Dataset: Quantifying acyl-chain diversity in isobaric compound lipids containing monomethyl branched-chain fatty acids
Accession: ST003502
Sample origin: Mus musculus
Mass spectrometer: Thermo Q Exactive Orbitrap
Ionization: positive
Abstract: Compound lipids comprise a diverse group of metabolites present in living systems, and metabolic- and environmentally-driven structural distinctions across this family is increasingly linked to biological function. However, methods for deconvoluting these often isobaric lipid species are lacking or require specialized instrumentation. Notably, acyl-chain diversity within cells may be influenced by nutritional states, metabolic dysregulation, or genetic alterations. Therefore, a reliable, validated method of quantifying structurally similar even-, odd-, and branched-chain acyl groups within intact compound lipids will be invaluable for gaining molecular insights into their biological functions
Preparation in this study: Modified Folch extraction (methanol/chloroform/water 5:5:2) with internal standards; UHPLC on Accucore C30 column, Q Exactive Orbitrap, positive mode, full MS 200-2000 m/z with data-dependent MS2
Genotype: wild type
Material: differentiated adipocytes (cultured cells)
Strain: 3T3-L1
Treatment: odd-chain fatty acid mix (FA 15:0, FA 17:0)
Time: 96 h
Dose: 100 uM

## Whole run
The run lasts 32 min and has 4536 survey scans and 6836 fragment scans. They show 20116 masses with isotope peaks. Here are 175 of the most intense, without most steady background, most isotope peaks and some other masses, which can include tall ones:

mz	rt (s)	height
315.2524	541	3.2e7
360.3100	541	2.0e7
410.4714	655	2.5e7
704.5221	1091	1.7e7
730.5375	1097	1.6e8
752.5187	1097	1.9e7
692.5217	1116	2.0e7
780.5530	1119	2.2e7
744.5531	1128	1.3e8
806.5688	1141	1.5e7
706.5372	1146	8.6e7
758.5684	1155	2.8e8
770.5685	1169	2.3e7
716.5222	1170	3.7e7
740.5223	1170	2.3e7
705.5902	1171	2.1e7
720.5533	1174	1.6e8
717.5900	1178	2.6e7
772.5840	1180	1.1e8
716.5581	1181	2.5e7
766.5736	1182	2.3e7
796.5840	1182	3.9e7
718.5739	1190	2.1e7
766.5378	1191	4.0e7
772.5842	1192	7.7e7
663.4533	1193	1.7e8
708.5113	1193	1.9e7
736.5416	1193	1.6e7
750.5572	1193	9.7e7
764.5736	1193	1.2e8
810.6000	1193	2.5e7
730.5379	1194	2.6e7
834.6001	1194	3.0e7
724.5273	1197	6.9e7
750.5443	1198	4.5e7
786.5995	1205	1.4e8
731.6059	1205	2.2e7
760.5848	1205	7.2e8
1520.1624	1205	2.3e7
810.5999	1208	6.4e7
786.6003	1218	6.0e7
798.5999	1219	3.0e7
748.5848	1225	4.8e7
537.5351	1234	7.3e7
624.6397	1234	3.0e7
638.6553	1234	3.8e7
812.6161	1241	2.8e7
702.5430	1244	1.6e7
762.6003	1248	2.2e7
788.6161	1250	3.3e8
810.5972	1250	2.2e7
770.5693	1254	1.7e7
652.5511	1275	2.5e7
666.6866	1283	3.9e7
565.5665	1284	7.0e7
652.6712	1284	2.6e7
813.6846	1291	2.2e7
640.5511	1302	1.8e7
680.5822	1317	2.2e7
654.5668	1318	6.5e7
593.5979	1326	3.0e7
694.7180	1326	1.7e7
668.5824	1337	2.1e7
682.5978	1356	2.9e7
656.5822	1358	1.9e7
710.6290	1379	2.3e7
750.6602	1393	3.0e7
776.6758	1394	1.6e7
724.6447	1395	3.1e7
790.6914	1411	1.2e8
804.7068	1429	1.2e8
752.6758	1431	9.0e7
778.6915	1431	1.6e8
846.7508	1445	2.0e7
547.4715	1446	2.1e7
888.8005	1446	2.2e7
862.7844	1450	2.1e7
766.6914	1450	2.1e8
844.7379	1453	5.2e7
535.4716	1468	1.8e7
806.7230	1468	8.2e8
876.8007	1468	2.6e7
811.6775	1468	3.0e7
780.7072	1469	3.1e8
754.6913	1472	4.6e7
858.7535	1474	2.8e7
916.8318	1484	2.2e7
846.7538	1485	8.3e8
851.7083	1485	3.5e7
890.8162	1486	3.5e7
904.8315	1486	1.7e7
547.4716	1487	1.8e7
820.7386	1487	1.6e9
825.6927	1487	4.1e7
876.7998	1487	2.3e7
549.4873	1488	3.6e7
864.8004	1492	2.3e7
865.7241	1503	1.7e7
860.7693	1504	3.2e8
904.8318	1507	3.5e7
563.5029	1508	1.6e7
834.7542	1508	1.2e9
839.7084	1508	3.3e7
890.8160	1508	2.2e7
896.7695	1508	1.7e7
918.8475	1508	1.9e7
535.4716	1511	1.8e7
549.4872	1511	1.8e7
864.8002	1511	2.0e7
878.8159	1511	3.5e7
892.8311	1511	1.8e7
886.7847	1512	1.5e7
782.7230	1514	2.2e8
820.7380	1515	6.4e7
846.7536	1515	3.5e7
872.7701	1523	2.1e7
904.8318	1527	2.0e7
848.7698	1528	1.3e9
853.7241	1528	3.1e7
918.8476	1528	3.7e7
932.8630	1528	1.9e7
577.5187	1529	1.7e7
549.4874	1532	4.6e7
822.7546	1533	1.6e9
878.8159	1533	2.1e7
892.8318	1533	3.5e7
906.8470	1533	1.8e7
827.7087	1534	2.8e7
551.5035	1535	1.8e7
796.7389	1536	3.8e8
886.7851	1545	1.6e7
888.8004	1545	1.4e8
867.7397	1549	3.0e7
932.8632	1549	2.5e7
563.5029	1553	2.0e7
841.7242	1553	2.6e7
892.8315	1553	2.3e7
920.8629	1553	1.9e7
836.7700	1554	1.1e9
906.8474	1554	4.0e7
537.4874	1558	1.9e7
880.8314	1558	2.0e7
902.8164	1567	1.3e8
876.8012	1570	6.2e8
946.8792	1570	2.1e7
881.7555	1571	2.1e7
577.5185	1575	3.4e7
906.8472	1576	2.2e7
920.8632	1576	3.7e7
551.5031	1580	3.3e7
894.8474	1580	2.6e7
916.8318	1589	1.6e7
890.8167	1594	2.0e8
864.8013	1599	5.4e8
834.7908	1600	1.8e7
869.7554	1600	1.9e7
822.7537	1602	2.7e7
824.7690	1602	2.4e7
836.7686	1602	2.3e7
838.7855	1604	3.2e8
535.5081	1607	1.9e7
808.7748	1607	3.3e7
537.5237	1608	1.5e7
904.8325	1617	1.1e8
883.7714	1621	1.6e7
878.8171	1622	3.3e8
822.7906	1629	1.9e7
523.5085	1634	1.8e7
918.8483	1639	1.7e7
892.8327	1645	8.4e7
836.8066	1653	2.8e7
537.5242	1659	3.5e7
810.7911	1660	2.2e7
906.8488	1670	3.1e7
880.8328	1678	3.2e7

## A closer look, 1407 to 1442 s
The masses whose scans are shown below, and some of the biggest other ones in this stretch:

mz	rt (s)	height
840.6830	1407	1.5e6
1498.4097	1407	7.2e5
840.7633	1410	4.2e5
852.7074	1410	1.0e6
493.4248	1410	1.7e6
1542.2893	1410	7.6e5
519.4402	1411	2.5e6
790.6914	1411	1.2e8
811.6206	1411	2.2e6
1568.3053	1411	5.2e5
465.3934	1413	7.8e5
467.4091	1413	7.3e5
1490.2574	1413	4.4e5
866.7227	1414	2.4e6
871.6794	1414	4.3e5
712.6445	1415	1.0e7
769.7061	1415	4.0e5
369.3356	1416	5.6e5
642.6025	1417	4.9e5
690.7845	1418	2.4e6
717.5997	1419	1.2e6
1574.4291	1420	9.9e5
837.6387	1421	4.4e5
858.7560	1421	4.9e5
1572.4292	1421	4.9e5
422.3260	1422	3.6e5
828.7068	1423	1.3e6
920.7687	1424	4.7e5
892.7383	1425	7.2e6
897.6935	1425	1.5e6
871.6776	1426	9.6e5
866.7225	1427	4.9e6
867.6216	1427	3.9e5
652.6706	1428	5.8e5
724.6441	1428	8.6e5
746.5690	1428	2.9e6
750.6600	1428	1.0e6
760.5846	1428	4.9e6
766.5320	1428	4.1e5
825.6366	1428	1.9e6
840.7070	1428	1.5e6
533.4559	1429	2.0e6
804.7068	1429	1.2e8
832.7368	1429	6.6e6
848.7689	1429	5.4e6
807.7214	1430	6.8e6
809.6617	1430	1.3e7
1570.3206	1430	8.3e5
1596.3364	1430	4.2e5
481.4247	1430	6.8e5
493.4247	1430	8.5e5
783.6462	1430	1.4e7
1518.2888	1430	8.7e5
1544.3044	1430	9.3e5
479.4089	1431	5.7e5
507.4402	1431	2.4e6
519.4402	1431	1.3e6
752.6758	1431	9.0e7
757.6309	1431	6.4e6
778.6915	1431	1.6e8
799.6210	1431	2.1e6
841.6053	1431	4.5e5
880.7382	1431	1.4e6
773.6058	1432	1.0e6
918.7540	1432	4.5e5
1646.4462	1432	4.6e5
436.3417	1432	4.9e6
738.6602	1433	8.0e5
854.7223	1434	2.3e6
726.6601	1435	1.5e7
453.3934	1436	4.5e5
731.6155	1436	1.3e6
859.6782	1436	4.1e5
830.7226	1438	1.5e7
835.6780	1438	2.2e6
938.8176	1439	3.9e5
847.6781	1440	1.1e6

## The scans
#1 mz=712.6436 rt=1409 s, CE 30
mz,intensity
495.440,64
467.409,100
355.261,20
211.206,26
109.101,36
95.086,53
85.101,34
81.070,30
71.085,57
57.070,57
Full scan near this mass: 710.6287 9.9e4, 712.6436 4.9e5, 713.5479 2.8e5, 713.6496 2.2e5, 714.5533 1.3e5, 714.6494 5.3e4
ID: Level 3: TG 40:0 | C43H82O6 | [M+NH4]+. Sum composition; the individual chains are not resolved.
Peaks: 57.070 = C4H9+; 71.085 = C5H11+; 81.070 = C6H9+; 85.101 = C6H13+; 95.086 = C7H11+; 109.101 = C8H13+; 211.206 = C14H27O+; 467.409 = C29H55O4+; 495.440 = C31H59O4+

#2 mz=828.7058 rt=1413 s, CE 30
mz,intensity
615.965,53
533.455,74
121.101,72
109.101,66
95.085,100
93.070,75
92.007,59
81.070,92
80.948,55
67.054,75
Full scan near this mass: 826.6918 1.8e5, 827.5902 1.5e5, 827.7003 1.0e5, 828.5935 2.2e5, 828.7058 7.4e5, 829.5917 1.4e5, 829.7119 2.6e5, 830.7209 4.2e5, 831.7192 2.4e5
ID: Ion formula probably C52H94NO6+.
Peaks: 67.054 = C5H7+; 81.070 = C6H9+; 93.070 = C7H9+; 95.085 = C7H11+; 109.101 = C8H13+; 121.101 = C9H13+; 533.455 = C34H61O4+

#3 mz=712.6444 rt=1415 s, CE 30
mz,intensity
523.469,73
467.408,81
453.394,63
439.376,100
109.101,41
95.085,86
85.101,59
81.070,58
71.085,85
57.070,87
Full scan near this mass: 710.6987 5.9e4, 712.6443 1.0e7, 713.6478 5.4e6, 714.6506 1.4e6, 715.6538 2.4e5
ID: [M+NH4]+ of TG 40:0, C43H82O6 (rule-based lipid annotation).
Peaks: 57.070 = C4H9+; 71.085 = C5H11+; 81.070 = C6H9+; 85.101 = C6H13+; 95.085 = C7H11+; 109.101 = C8H13+; 439.376 = C27H51O4+; 453.394 = C28H53O4+; 467.408 = C29H55O4+; 523.469 = C33H63O4+

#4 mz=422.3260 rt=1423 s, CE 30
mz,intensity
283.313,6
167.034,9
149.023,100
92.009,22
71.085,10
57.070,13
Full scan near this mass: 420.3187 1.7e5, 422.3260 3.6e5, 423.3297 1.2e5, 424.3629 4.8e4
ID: C25H44NO4+; most likely C25H40O4 as [M+NH4]+. No structure assigned. (p = 0.93).
Peaks: 57.070 = C4H9+; 71.085 = C5H11+; 149.023 = C8H5O3+; 167.034 = C8H7O4+

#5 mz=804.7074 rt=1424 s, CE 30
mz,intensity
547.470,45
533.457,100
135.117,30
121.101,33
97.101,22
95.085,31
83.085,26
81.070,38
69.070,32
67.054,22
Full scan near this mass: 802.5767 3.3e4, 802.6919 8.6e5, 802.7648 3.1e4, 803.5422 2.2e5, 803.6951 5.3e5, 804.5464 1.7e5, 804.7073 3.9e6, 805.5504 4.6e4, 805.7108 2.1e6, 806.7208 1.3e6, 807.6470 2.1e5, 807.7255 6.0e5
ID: Level 3: TG 47:3 | C50H90O6 | [M+NH4]+.
Peaks: 67.054 = C5H7+; 69.070 = C5H9+; 81.070 = C6H9+; 83.085 = C6H11+; 95.085 = C7H11+; 97.101 = C7H13+; 121.101 = C9H13+; 135.117 = C10H15+; 533.457 = C34H61O4+; 547.470 = C35H63O4+

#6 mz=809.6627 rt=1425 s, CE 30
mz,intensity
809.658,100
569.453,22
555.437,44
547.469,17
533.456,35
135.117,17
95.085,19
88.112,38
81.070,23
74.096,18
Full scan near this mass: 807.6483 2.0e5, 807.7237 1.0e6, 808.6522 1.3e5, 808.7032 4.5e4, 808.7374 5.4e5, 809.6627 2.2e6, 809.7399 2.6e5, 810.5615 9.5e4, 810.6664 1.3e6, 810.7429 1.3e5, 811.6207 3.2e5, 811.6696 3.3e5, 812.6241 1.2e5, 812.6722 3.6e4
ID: Comes out with scan 5, and together they fit one molecule, C50H90O6, as [M+NH4]+ there and [M+Na]+ here. That would make the ion C50H90NaO6+.
Peaks: 81.070 = C6H9+; 95.085 = C7H11+; 135.117 = C10H15+; 533.456 = C34H61O4+; 555.437 = C34H60NaO4+; 569.453 = C35H62NaO4+; 809.658 = precursor

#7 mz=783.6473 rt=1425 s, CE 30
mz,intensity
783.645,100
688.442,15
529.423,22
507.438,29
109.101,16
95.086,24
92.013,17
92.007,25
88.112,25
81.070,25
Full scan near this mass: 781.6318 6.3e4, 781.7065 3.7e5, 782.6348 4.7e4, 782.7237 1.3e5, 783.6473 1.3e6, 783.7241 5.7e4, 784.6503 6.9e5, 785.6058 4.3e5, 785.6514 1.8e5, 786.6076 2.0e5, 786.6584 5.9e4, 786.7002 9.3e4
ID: Ion formula probably C48H88NaO6+.
Peaks: 81.070 = C6H9+; 95.086 = C7H11+; 109.101 = C8H13+; 783.645 = precursor

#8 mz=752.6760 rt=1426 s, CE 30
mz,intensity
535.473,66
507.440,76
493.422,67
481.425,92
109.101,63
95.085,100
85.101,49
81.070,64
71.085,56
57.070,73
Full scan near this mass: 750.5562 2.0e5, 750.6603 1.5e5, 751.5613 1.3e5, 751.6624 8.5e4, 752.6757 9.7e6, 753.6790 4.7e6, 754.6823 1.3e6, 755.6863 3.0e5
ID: [M+NH4]+ of TG 43:1, C46H86O6 (rule-based lipid annotation).
Peaks: 57.070 = C4H9+; 71.085 = C5H11+; 81.070 = C6H9+; 85.101 = C6H13+; 95.085 = C7H11+; 109.101 = C8H13+; 481.425 = C30H57O4+; 507.440 = C32H59O4+; 535.473 = C34H63O4+

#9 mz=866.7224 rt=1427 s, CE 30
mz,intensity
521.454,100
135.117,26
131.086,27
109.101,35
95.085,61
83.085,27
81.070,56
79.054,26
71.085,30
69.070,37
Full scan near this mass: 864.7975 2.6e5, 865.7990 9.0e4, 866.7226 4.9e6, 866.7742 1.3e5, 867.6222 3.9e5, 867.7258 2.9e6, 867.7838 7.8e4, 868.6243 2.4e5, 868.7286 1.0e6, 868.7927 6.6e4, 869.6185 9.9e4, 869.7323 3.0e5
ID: Lipid: TG 52:7 (C55H92O6, [M+NH4]+).
Peaks: 69.070 = C5H9+; 71.085 = C5H11+; 79.054 = C6H7+; 81.070 = C6H9+; 83.085 = C6H11+; 95.085 = C7H11+; 109.101 = C8H13+; 131.086 = C10H11+; 135.117 = C10H15+; 521.454 = C33H61O4+

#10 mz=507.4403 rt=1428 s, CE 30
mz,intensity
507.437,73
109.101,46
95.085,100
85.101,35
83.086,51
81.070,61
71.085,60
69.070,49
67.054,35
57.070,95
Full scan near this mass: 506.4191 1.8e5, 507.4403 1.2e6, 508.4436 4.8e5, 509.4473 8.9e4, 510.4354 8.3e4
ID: Elutes with scan 8, whose fragments include this mass, so it may be a piece broken off in the ion source. From this scan alone: Composition C32H59O4+; not identified further. Possibly formed in the source. (p = 0.96).
Peaks: 57.070 = C4H9+; 67.054 = C5H7+; 69.070 = C5H9+; 71.085 = C5H11+; 81.070 = C6H9+; 83.086 = C6H11+; 85.101 = C6H13+; 95.085 = C7H11+; 109.101 = C8H13+; 507.437 = precursor

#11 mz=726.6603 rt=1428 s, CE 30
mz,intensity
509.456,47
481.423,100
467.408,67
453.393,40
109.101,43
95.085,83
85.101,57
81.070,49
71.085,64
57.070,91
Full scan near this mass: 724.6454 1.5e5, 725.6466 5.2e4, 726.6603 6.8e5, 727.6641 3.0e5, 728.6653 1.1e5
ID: [M+NH4]+ of TG 41:0, C44H84O6 (rule-based lipid annotation).
Peaks: 57.070 = C4H9+; 71.085 = C5H11+; 81.070 = C6H9+; 85.101 = C6H13+; 95.085 = C7H11+; 109.101 = C8H13+; 453.393 = C28H53O4+; 467.408 = C29H55O4+; 481.423 = C30H57O4+; 509.456 = C32H61O4+

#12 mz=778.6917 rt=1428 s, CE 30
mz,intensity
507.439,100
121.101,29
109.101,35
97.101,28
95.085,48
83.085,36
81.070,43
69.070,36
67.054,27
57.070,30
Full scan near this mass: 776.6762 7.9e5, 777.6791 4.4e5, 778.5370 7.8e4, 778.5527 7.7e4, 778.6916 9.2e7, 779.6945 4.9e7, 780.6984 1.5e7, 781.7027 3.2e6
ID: Comes out with scan 7, and the two masses fit one molecule, C48H88O6, as [M+Na]+ there and [M+NH4]+ here. [M+NH4]+ of TG 45:2, C48H88O6 (rule-based lipid annotation). Sum composition; the individual chains are not resolved.
Peaks: 57.070 = C4H9+; 67.054 = C5H7+; 69.070 = C5H9+; 81.070 = C6H9+; 83.085 = C6H11+; 95.085 = C7H11+; 97.101 = C7H13+; 109.101 = C8H13+; 121.101 = C9H13+; 507.439 = C32H59O4+

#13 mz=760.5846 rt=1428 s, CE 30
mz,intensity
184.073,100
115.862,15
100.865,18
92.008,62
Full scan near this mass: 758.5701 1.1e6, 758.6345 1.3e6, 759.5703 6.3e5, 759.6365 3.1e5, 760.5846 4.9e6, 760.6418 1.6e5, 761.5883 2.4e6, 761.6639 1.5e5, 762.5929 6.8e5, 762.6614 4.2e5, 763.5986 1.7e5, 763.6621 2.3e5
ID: C42H83NO8P+; most likely C42H82NO8P as [M+H]+. No structure assigned. (p = 0.81). Class: Glycerophospholipids.
Peaks: 184.073 = C5H15NO4P+

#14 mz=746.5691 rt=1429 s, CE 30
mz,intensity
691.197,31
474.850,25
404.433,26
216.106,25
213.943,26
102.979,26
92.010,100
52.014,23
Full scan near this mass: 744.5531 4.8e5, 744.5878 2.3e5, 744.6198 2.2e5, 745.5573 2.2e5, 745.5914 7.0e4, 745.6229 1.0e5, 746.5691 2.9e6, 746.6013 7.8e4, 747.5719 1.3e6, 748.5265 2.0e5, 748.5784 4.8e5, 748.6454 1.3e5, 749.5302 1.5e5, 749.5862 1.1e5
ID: Ion formula probably C41H81NO8P+. Much of the strong signal is not assigned to this ion.

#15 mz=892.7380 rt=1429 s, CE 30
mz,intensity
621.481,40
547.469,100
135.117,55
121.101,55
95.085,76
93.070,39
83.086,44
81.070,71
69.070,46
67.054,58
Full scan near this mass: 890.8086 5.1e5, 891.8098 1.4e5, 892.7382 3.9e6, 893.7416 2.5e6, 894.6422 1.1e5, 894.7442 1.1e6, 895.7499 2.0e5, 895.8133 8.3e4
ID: Composition C57H98NO6+; not identified further. (p = 1.00).
Peaks: 67.054 = C5H7+; 69.070 = C5H9+; 81.070 = C6H9+; 83.086 = C6H11+; 93.070 = C7H9+; 95.085 = C7H11+; 121.101 = C9H13+; 135.117 = C10H15+

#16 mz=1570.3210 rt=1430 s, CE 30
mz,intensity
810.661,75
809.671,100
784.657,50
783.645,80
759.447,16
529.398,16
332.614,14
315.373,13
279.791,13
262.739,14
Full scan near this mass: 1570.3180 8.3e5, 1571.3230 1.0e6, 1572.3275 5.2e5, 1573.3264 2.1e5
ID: Ion formula probably C100H177O12+. This ion alone may not settle the call. Much of the strong signal is not assigned to this ion.

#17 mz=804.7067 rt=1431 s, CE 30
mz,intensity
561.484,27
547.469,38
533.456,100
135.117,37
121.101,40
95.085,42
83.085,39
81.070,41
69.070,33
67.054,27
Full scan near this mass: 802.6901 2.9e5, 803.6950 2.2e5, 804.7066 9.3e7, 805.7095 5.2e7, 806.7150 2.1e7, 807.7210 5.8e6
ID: triacylglycerol; TG 47:3; C50H90O6; [M+NH4]+. Sum composition; the individual chains are not resolved.
Peaks: 67.054 = C5H7+; 69.070 = C5H9+; 81.070 = C6H9+; 83.085 = C6H11+; 95.085 = C7H11+; 121.101 = C9H13+; 135.117 = C10H15+; 533.456 = C34H61O4+; 547.469 = C35H63O4+; 561.484 = C36H65O4+

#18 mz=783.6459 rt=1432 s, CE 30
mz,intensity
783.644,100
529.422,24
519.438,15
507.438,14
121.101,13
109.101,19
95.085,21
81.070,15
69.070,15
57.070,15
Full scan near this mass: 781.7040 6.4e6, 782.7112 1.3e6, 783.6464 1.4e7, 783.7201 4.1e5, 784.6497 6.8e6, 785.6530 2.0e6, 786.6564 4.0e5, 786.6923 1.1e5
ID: Comes out with scan 12, and the two masses fit one molecule, C48H88O6, as [M+NH4]+ there and [M+Na]+ here. The ion is then C48H88NaO6+.
Peaks: 57.070 = C4H9+; 69.070 = C5H9+; 81.070 = C6H9+; 95.085 = C7H11+; 109.101 = C8H13+; 121.101 = C9H13+; 519.438 = C31H60NaO4+; 529.422 = C32H58NaO4+; 783.644 = precursor

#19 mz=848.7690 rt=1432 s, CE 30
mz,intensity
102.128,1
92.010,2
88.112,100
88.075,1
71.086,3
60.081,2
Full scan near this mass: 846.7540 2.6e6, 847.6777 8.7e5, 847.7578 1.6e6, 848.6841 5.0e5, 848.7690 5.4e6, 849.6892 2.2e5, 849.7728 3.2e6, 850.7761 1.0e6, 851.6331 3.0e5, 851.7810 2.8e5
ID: Composition C53H102NO6+; not identified further. (p = 0.95)

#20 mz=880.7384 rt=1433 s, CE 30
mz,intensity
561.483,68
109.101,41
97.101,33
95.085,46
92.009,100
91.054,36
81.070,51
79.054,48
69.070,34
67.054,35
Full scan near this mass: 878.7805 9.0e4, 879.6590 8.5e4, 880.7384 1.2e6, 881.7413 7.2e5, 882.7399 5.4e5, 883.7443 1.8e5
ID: Ion formula probably C56H98NO6+.
Peaks: 67.054 = C5H7+; 69.070 = C5H9+; 79.054 = C6H7+; 81.070 = C6H9+; 91.054 = C7H7+; 95.085 = C7H11+; 97.101 = C7H13+; 109.101 = C8H13+

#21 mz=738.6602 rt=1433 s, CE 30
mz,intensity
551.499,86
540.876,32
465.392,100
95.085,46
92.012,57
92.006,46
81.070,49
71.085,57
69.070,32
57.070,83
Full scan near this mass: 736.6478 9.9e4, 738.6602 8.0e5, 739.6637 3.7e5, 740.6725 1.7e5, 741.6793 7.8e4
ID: Composition C45H88NO6+; not identified further. (p = 0.94).
Peaks: 57.070 = C4H9+; 69.070 = C5H9+; 71.085 = C5H11+; 81.070 = C6H9+; 95.085 = C7H11+; 465.392 = C29H53O4+

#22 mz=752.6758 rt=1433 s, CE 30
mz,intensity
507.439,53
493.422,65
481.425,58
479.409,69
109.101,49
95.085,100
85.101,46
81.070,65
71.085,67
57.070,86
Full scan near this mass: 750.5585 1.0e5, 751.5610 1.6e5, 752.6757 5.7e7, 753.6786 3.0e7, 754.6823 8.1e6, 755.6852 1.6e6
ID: Lipid: TG 43:1 (C46H86O6, [M+NH4]+).
Peaks: 57.070 = C4H9+; 71.085 = C5H11+; 81.070 = C6H9+; 85.101 = C6H13+; 95.085 = C7H11+; 109.101 = C8H13+; 479.409 = C30H55O4+; 481.425 = C30H57O4+; 507.439 = C32H59O4+

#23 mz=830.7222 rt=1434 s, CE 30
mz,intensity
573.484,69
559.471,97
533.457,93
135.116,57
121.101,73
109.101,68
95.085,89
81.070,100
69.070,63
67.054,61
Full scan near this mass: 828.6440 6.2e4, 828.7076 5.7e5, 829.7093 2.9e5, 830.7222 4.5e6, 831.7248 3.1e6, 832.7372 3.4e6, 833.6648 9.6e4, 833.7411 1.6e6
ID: triacylglycerol; TG 49:4; C52H92O6; [M+NH4]+.
Peaks: 67.054 = C5H7+; 69.070 = C5H9+; 81.070 = C6H9+; 95.085 = C7H11+; 109.101 = C8H13+; 121.101 = C9H13+; 135.116 = C10H15+; 533.457 = C34H61O4+; 559.471 = C36H63O4+

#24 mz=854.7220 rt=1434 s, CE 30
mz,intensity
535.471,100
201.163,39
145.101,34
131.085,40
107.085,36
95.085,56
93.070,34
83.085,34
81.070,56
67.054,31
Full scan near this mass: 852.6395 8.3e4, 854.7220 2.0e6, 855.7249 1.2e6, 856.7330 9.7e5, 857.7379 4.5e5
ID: Composition C54H96NO6+; not identified further. (p = 0.99).
Peaks: 67.054 = C5H7+; 81.070 = C6H9+; 83.085 = C6H11+; 93.070 = C7H9+; 95.085 = C7H11+; 107.085 = C8H11+; 131.085 = C10H11+; 145.101 = C11H13+; 201.163 = C15H21+; 535.471 = C34H63O4+

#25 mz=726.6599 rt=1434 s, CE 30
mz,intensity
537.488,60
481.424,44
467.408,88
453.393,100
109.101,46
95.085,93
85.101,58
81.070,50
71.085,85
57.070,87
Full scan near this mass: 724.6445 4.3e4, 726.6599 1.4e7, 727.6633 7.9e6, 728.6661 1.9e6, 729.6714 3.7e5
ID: [M+NH4]+ of TG 41:0, C44H84O6 (rule-based lipid annotation).
Peaks: 57.070 = C4H9+; 71.085 = C5H11+; 81.070 = C6H9+; 85.101 = C6H13+; 95.085 = C7H11+; 109.101 = C8H13+; 453.393 = C28H53O4+; 467.408 = C29H55O4+; 481.424 = C30H57O4+; 537.488 = C34H65O4+

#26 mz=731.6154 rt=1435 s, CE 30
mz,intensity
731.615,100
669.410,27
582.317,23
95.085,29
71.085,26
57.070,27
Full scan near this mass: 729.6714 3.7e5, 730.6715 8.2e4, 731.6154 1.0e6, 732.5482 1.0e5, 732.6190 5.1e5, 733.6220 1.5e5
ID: Elutes with scan 11, and together they fit one molecule, C44H84O6, as [M+NH4]+ there and [M+Na]+ here. So this ion is probably C44H84NaO6+.
Peaks: 57.070 = C4H9+; 71.085 = C5H11+; 95.085 = C7H11+; 731.615 = precursor

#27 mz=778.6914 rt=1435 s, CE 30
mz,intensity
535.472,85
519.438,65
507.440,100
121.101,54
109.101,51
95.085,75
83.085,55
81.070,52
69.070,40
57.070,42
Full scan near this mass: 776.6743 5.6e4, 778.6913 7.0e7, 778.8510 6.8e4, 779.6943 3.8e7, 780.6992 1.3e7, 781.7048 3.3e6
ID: Elutes with scan 7, and the two masses fit one molecule, C48H88O6, as [M+Na]+ there and [M+NH4]+ here. [M+NH4]+ of TG 45:2, C48H88O6 (rule-based lipid annotation).
Peaks: 57.070 = C4H9+; 69.070 = C5H9+; 81.070 = C6H9+; 83.085 = C6H11+; 95.085 = C7H11+; 109.101 = C8H13+; 121.101 = C9H13+; 507.440 = C32H59O4+; 535.472 = C34H63O4+

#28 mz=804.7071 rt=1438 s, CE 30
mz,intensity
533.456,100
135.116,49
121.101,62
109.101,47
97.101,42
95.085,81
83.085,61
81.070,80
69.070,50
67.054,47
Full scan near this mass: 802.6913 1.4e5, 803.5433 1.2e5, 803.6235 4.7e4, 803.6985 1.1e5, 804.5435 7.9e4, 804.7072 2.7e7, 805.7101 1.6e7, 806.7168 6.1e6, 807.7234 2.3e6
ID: triacylglycerol; TG 47:3; C50H90O6; [M+NH4]+.
Peaks: 67.054 = C5H7+; 69.070 = C5H9+; 81.070 = C6H9+; 83.085 = C6H11+; 95.085 = C7H11+; 97.101 = C7H13+; 109.101 = C8H13+; 121.101 = C9H13+; 135.116 = C10H15+; 533.456 = C34H61O4+

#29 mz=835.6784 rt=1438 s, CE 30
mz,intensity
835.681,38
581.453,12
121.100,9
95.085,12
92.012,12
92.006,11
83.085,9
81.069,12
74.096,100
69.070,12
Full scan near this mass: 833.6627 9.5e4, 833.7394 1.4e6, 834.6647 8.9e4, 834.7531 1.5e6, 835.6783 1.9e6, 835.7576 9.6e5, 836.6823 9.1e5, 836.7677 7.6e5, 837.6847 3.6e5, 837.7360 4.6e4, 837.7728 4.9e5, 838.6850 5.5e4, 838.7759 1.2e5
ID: Elutes with scan 23, and together they fit one molecule, C52H92O6, as [M+NH4]+ there and [M+Na]+ here. So this ion is probably C52H92NaO6+.

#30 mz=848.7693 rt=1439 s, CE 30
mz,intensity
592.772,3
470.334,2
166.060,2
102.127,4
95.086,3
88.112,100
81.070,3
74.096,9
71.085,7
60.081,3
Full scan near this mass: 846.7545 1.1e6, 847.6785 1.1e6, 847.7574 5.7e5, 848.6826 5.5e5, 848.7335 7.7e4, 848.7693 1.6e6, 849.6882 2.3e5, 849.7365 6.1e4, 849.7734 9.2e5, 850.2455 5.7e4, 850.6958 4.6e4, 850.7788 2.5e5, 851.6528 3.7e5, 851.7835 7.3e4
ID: Composition C53H102NO6+; not identified further. (p = 0.95).
Peaks: 71.085 = C5H11+

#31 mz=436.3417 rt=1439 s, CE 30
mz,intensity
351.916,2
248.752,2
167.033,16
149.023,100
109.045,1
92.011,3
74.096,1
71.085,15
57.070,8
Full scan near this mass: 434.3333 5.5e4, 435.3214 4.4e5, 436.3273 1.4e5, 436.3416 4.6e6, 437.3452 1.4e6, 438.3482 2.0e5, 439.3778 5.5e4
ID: C26H46NO4+; most likely C26H42O4 as [M+NH4]+. No structure assigned. (p = 0.93). Class: Benzene and substituted derivatives.
Peaks: 57.070 = C4H9+; 71.085 = C5H11+; 149.023 = C8H5O3+; 167.033 = C8H7O4+
Possible structures for C26H42O4 [M+NH4]+ (probability): Dinonyl phthalate, CCCCCCCCCOC(=O)c1ccccc1C(=O)OCCCCCCCCC: 0.11; Octyl decyl phthalate, CCCCCCCCCCOC(=O)c1ccccc1C(=O)OCCCCCCCC: 0.05; 1-O-heptyl 2-O-undecyl benzene-1,2-dicarboxylate, CCCCCCCCCCCOC(=O)c1ccccc1C(=O)OCCCCCCC: 0.04; bis(2-ethylheptyl) benzene-1,2-dicarboxylate, CCCCCC(CC)COC(=O)c1ccccc1C(=O)OCC(CC)CCCCC: 0.03; none of these: 0.77

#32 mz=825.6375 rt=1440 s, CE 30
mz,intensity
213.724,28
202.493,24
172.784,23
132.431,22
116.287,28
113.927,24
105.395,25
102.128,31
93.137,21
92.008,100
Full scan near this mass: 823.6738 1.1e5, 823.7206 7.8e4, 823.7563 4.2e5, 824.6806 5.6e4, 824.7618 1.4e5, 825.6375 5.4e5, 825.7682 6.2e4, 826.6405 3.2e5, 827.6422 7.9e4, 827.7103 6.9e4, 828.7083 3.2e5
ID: This mass peaks at the same time as that of scan 5, and together they fit one molecule, C50H90O6, as [M+NH4]+ there and [M+K]+ here. That would make the ion C50H90KO6+.

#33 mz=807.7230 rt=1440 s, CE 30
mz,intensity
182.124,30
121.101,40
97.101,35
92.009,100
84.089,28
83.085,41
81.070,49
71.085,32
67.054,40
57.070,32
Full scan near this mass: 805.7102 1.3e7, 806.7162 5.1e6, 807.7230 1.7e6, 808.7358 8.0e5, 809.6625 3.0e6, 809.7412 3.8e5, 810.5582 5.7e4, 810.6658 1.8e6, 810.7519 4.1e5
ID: Ion formula probably C50H96NO6+. What was isolated is the M+1 isotope of that ion.

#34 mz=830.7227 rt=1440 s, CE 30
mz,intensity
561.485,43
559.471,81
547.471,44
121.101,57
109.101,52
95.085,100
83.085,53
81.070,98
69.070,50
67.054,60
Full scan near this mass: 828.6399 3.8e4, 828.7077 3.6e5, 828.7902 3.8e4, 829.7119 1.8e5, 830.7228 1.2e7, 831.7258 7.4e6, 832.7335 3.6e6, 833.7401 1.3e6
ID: triacylglycerol; TG 49:4; C52H92O6; [M+NH4]+.
Peaks: 67.054 = C5H7+; 69.070 = C5H9+; 81.070 = C6H9+; 83.085 = C6H11+; 95.085 = C7H11+; 109.101 = C8H13+; 121.101 = C9H13+; 547.471 = C35H63O4+; 559.471 = C36H63O4+; 561.485 = C36H65O4+

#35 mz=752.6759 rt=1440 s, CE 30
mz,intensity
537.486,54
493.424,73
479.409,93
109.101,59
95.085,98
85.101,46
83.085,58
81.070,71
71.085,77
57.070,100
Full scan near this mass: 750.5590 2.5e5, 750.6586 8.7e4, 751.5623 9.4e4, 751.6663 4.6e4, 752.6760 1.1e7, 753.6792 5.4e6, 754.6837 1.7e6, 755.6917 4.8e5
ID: Lipid: TG 43:1 (C46H86O6, [M+NH4]+). Only the total of carbons and double bonds is known.
Peaks: 57.070 = C4H9+; 71.085 = C5H11+; 81.070 = C6H9+; 83.085 = C6H11+; 85.101 = C6H13+; 95.085 = C7H11+; 109.101 = C8H13+; 479.409 = C30H55O4+; 493.424 = C31H57O4+; 537.486 = C34H65O4+

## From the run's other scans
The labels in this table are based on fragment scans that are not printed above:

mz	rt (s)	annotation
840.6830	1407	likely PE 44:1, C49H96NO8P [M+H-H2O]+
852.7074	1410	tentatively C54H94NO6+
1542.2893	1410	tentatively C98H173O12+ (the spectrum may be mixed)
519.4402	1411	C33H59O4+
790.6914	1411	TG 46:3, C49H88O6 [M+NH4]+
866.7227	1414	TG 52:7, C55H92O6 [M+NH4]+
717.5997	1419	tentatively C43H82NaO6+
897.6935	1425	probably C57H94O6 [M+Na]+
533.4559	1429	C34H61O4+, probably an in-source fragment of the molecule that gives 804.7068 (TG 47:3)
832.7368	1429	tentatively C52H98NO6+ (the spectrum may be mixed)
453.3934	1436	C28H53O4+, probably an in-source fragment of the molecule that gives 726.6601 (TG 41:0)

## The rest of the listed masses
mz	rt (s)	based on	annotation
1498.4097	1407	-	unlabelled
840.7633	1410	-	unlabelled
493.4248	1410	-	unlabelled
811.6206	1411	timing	probably [M+K]+ of the molecule that gives 790.6914 (TG 46:3)
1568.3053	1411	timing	probably [2M+Na]+ of the molecule that gives 790.6914 (TG 46:3)
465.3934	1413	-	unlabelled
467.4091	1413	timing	probably an in-source fragment of the molecule that gives 712.6445 (TG 40:0)
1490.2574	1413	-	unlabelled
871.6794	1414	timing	probably [M+Na]+ of the molecule that gives 866.7227 (TG 52:7)
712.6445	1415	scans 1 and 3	TG 40:0, C43H82O6 [M+NH4]+
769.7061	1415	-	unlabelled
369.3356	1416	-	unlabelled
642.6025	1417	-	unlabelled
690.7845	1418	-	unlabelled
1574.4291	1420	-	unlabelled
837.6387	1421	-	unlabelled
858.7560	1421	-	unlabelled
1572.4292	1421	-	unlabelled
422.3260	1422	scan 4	probably C25H40O4 [M+NH4]+
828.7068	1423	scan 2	tentatively C52H94NO6+
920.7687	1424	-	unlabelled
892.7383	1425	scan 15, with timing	probably [M+NH4]+ of the molecule that gives 897.6935 (C57H94O6)
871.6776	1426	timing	probably [M+Na]+ of the molecule that gives 866.7225 (TG 52:7)
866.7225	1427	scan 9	TG 52:7, C55H92O6 [M+NH4]+
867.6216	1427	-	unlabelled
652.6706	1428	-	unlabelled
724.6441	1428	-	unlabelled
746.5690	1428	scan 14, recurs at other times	tentatively C41H81NO8P+ (the spectrum may be mixed) (perhaps background, or a peak's tail)
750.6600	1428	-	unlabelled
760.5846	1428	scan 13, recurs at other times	probably C42H82NO8P [M+H]+ (perhaps background, or a peak's tail)
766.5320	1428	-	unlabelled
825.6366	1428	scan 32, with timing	probably [M+K]+ of the molecule that gives 804.7068 (TG 47:3)
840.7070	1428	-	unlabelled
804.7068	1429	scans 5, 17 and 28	TG 47:3, C50H90O6 [M+NH4]+
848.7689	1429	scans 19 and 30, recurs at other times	C53H102NO6+ (perhaps background, or a peak's tail)
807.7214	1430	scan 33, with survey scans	probably an isotope peak of 804.7068
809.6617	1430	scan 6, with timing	probably [M+Na]+ of the molecule that gives 804.7068 (TG 47:3)
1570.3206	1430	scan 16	tentatively C100H177O12+ (the spectrum may be mixed)
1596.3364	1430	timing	probably [2M+Na]+ of the molecule that gives 804.7068 (TG 47:3)
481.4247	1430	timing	probably an in-source fragment of the molecule that gives 752.6758 (TG 43:1)
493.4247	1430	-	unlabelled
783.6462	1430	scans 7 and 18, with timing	probably [M+Na]+ of the molecule that gives 778.6915 (TG 45:2)
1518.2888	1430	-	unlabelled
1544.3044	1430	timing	probably [2M+Na]+ of the molecule that gives 778.6915 (TG 45:2)
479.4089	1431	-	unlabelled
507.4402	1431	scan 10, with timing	C32H59O4+, probably an in-source fragment of the molecule that gives 778.6915 (TG 45:2)
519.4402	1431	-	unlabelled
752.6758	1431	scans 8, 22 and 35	TG 43:1, C46H86O6 [M+NH4]+
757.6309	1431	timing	probably [M+Na]+ of the molecule that gives 752.6758 (TG 43:1)
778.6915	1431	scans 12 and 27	TG 45:2, C48H88O6 [M+NH4]+
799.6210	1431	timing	probably [M+K]+ of the molecule that gives 778.6915 (TG 45:2)
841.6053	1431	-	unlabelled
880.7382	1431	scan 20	tentatively C56H98NO6+
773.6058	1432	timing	probably [M+K]+ of the molecule that gives 752.6758 (TG 43:1)
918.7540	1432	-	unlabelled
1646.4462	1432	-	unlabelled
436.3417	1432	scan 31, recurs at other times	probably C26H42O4 [M+NH4]+ (perhaps background, or a peak's tail)
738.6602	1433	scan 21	C45H88NO6+
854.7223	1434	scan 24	C54H96NO6+
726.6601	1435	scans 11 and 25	TG 41:0, C44H84O6 [M+NH4]+
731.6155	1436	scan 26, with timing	probably [M+Na]+ of the molecule that gives 726.6601 (TG 41:0)
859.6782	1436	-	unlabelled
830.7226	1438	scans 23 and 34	TG 49:4, C52H92O6 [M+NH4]+
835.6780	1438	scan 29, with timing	probably [M+Na]+ of the molecule that gives 830.7226 (TG 49:4)
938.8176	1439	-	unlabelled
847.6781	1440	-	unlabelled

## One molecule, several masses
- At 1411 s, 3 masses probably come from one molecule, TG 46:3 (C49H88O6): 790.6914 [M+NH4]+, 811.6206 [M+K]+ and 1568.3053 [2M+Na]+.
- At 1414 s, 2 masses probably come from one molecule, TG 52:7 (C55H92O6): 866.7227 [M+NH4]+ and 871.6794 [M+Na]+.
- At 1415 s, 2 masses probably come from one molecule, TG 40:0 (C43H82O6): 712.6445 [M+NH4]+ and 467.4091 fragment.
- At 1425 s, 2 masses probably come from one molecule, C57H94O6: 897.6935 [M+Na]+ and 892.7383 [M+NH4]+.
- At 1427 s, 2 masses probably come from one molecule, TG 52:7 (C55H92O6): 866.7225 [M+NH4]+ and 871.6776 [M+Na]+.
- At 1429 s, 5 masses probably come from one molecule, TG 47:3 (C50H90O6): 804.7068 [M+NH4]+, 809.6617 [M+Na]+, 825.6366 [M+K]+, 1596.3364 [2M+Na]+ and 533.4559 fragment.
- At 1431 s, 5 masses probably come from one molecule, TG 45:2 (C48H88O6): 778.6915 [M+NH4]+, 783.6462 [M+Na]+, 799.6210 [M+K]+, 1544.3044 [2M+Na]+ and 507.4402 fragment.
- At 1431 s, 4 masses probably come from one molecule, TG 43:1 (C46H86O6): 752.6758 [M+NH4]+, 757.6309 [M+Na]+, 773.6058 [M+K]+ and 481.4247 fragment.
- At 1435 s, 3 masses probably come from one molecule, TG 41:0 (C44H84O6): 726.6601 [M+NH4]+, 731.6155 [M+Na]+ and 453.3934 fragment.
- At 1438 s, 2 masses probably come from one molecule, TG 49:4 (C52H92O6): 830.7226 [M+NH4]+ and 835.6780 [M+Na]+.